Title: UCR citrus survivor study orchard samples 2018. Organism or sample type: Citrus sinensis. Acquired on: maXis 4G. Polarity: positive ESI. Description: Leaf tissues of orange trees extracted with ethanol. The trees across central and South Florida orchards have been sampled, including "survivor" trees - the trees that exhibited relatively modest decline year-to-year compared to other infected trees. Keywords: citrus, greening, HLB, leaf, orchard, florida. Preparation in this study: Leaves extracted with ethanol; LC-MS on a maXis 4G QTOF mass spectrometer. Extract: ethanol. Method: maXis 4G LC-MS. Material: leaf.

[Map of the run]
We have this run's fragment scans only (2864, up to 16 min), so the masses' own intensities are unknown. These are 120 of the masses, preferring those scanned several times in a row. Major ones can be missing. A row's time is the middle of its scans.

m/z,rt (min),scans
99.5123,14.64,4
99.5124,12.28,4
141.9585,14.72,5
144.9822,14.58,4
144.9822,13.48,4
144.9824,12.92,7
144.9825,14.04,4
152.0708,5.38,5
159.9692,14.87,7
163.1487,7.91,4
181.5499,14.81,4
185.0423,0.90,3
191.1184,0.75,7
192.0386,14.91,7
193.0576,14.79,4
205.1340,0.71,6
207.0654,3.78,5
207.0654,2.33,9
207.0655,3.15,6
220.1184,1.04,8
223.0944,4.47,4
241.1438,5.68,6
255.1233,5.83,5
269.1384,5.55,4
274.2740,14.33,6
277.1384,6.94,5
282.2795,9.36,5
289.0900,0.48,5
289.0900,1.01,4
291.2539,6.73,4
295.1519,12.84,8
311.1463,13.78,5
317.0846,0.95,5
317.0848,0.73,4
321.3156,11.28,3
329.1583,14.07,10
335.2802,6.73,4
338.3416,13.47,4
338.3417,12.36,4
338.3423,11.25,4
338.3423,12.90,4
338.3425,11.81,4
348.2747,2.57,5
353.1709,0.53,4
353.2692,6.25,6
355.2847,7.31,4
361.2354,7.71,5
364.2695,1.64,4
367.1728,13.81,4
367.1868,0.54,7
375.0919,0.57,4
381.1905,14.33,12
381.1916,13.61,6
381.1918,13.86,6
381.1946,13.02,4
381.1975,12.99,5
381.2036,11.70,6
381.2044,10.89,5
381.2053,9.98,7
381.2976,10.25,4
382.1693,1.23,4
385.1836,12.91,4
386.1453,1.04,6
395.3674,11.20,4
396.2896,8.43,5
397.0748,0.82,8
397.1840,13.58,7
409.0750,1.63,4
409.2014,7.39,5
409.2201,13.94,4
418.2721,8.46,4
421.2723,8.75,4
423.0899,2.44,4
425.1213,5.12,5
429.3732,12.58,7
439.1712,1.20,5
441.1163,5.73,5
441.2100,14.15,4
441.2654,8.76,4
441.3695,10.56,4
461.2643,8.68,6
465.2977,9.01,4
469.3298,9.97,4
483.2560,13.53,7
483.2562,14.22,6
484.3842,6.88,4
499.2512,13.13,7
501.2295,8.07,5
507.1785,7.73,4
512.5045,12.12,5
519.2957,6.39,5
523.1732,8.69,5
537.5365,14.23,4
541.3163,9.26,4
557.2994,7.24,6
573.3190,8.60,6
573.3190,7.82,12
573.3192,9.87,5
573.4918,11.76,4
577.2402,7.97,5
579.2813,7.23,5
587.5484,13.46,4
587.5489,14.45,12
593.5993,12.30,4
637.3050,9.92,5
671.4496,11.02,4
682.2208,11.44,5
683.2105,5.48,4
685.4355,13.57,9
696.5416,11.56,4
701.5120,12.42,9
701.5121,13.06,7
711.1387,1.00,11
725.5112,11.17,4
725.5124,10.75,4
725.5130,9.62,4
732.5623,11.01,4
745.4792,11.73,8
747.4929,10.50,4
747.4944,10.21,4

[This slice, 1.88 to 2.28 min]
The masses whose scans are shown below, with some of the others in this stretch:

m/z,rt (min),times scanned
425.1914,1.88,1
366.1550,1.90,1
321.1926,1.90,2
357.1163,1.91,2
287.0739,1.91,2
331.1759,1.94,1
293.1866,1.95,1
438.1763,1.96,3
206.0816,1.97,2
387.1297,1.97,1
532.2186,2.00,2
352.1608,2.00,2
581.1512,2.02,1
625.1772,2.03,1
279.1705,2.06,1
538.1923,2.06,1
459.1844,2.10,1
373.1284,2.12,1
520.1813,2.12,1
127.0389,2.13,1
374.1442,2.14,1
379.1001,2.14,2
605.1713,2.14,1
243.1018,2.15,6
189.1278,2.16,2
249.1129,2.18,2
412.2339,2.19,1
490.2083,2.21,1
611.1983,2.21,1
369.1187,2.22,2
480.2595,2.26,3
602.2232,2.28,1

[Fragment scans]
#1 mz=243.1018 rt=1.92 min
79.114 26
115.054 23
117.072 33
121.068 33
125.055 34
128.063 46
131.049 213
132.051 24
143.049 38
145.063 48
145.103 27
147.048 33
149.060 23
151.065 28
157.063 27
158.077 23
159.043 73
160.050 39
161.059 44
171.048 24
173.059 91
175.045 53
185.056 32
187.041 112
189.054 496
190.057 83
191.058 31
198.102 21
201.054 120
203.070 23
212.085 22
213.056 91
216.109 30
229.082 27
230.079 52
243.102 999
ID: Precursor loses C3H6 to 201.054. Composition C15H15O3+; not identified further. This scan alone may not settle the call.
Candidates, with the chance of each:
  Auraptenol, C=C(C)C(O)Cc1c(OC)ccc2ccc(=O)oc12 as [M+H-H2O]+: 0.19
  Meranzin, COc1ccc2ccc(=O)oc2c1CC(O)C(C)(C)O as [M+H-2H2O]+: 0.05
  other: 0.76

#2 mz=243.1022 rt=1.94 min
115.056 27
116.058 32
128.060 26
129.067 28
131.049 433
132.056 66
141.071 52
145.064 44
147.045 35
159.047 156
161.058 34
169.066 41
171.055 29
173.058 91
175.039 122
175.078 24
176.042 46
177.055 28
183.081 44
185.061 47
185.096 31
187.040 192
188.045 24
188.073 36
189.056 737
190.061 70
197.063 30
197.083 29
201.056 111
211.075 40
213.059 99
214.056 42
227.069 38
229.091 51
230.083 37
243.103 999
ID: Precursor loses C3H6 to 201.056, C4H8 to 187.040, C5H8 to 175.039. Composition C15H15O3+; not identified further. This scan alone may not settle the call.

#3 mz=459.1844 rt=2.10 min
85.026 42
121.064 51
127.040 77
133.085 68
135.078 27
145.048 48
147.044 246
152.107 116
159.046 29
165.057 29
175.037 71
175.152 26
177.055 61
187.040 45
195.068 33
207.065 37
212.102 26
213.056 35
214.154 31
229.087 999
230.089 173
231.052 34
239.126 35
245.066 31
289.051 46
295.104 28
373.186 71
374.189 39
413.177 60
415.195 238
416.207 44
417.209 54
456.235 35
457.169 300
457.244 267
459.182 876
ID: Precursor loses CO2 to 415.195. Ion formula probably C18H31N6O4S2+. Another ion of the same compound would help confirm this.

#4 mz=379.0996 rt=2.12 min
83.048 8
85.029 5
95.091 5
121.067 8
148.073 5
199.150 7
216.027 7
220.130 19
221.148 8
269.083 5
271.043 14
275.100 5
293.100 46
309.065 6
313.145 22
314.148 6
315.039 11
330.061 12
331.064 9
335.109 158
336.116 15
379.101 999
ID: Precursor loses CO2 to 335.109, C3H2O3 to 293.100. C16H20NaO9+; most likely C16H20O9 as [M+Na]+. No structure assigned.
Candidates for C16H20O9 [M+Na]+, with the chance of each:
  O=C(O)CC(=O)OCC1OC(OCc2ccccc2)C(O)C(O)C1O: 0.33
  Cc1ccc(OC2OC(COC(=O)CC(=O)O)C(O)C(O)C2O)cc1 (in silico): 0.04
  other: 0.63

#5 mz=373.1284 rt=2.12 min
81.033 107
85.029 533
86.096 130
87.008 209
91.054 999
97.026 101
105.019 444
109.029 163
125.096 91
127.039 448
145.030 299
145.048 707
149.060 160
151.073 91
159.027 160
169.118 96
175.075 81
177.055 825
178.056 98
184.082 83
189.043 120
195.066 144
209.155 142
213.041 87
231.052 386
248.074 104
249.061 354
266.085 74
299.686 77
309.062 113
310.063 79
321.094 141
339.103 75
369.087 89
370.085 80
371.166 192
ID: Fragments with one fitting formula: 127.039 C6H7O3+, 105.019 C3H5O4+, 91.054 C7H7+, 87.008 C3H3O3+, 85.029 C4H5O2+. Often a marker: 91.054 (benzyl or tropylium); isomers are possible.

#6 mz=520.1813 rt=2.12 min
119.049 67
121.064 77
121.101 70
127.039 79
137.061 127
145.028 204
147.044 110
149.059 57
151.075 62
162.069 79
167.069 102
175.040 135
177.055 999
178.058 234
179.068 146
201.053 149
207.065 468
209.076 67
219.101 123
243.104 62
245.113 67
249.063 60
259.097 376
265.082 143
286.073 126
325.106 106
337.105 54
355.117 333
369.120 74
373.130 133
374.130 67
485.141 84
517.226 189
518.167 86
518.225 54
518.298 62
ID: Composition C25H30NO11+; not identified further. Likely class: Carboxylic acids and derivatives. This scan alone may not settle the call.

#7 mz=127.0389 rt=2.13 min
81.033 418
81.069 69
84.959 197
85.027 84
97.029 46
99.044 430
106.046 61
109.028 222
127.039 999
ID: Composition C6H7O3+; not identified further.

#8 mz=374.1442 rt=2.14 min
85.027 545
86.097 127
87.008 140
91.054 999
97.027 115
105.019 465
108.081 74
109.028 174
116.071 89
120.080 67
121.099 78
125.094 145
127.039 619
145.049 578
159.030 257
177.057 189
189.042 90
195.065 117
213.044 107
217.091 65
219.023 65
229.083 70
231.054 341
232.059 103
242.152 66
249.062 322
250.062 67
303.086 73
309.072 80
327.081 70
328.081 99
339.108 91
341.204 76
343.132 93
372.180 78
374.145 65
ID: Elutes with scan 4, and the two masses fit one molecule, C16H20O9, as [M+Na]+ there and [M+NH4]+ here. Tentatively O=C(O)CC(=O)OCC1OC(OCc2ccccc2)C(O)C(O)C1O or a related isomer (C16H20O9, [M+NH4]+).

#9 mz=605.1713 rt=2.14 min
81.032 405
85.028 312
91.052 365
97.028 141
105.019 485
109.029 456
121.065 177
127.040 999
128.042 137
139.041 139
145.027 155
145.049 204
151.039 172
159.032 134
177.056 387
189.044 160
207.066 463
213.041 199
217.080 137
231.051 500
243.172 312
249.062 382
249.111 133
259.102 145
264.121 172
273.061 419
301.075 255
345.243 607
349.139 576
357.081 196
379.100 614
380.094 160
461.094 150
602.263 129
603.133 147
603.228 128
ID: Fragments with one fitting formula: 121.065 C8H9O+, 109.029 C6H5O2+, 105.019 C3H5O4+, 85.028 C4H5O2+.

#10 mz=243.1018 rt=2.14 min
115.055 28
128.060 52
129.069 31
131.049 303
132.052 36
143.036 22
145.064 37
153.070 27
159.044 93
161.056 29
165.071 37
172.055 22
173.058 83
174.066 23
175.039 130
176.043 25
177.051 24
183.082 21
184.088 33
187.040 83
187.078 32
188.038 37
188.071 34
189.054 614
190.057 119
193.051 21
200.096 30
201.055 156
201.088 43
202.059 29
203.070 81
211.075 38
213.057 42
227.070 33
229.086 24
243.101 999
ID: Composition C15H15O3+; not identified further.

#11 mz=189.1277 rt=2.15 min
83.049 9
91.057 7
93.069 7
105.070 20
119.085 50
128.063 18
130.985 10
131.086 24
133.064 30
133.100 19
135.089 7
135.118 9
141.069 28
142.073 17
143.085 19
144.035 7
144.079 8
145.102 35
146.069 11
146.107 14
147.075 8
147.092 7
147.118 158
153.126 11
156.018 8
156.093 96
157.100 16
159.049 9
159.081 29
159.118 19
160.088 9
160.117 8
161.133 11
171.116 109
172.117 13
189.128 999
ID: Precursor loses H2O to 171.116, CH2O to 159.118, C2H2O to 147.118, C2H6O to 143.085. C13H17O+; most likely C13H16O as [M+H]+. No structure assigned.

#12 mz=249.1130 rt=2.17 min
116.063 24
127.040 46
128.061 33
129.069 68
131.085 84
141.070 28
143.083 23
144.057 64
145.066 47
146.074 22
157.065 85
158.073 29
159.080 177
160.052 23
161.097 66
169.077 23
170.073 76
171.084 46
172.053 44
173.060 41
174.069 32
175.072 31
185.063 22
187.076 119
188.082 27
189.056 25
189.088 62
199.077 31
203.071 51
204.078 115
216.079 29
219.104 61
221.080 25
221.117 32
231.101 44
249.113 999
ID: Composition C14H17O4+; not identified further.

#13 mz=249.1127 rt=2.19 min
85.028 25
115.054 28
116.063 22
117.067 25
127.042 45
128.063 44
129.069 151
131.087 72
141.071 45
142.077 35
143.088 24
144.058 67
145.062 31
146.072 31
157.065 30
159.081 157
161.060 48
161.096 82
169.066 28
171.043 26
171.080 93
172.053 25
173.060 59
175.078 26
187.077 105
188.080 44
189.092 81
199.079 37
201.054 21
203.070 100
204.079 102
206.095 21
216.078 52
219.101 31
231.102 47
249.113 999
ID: Composition C14H17O4+; not identified further.

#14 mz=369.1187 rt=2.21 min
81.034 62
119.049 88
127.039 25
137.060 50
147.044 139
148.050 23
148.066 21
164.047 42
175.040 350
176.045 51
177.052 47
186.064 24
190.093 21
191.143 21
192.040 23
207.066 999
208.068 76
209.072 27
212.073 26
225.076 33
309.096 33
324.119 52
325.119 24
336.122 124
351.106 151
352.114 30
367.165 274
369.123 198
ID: Composition C17H21O9+; not identified further.

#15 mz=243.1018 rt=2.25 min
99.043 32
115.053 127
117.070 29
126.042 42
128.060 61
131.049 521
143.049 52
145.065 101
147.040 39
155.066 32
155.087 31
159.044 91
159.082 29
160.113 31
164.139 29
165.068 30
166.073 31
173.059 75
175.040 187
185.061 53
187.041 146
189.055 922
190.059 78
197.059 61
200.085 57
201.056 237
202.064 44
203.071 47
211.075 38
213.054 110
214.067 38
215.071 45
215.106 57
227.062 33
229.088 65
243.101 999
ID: Composition C15H15O3+; not identified further.

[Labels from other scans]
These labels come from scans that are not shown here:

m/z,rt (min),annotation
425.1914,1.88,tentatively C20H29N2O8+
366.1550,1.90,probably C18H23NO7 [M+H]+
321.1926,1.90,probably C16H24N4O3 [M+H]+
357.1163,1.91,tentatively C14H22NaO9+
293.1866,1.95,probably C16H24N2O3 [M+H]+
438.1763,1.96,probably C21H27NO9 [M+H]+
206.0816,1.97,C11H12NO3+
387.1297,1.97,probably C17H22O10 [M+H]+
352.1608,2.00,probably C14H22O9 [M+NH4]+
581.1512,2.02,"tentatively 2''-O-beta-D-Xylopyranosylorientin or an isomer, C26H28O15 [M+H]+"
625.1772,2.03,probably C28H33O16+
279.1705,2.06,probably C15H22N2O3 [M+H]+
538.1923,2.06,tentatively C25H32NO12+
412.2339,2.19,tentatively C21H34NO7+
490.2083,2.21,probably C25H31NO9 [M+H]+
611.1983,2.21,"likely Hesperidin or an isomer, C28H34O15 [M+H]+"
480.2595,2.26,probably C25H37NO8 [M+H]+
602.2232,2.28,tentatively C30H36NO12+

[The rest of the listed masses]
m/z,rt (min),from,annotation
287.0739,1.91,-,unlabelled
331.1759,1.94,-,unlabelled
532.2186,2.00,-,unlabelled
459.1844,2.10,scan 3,tentatively C18H31N6O4S2+
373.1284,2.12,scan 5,unlabelled
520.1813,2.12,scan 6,probably C25H30NO11+
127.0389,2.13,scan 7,C6H7O3+
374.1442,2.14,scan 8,"tentatively O=C(O)CC(=O)OCC1OC(OCc2ccccc2)C(O)C(O)C1O or an isomer, C16H20O9 [M+NH4]+"
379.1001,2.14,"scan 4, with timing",probably [M+Na]+ of the molecule that gives 374.1442 (tentatively O=C(O)CC(=O)OCC1OC(OCc2ccccc2)C(O)C(O)C1O or an isomer)
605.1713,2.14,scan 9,unlabelled
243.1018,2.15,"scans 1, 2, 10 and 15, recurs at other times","probably C15H15O3+ (perhaps background, or a peak's tail)"
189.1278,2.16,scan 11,probably C13H16O [M+H]+
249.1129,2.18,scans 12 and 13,C14H17O4+
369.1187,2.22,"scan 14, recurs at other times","C17H21O9+ (perhaps background, or a peak's tail)"

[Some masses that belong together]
- At 2.14 min, 2 masses probably come from one molecule, tentatively O=C(O)CC(=O)OCC1OC(OCc2ccccc2)C(O)C(O)C1O or an isomer (C16H20O9): 374.1442 [M+NH4]+ and 379.1001 [M+Na]+.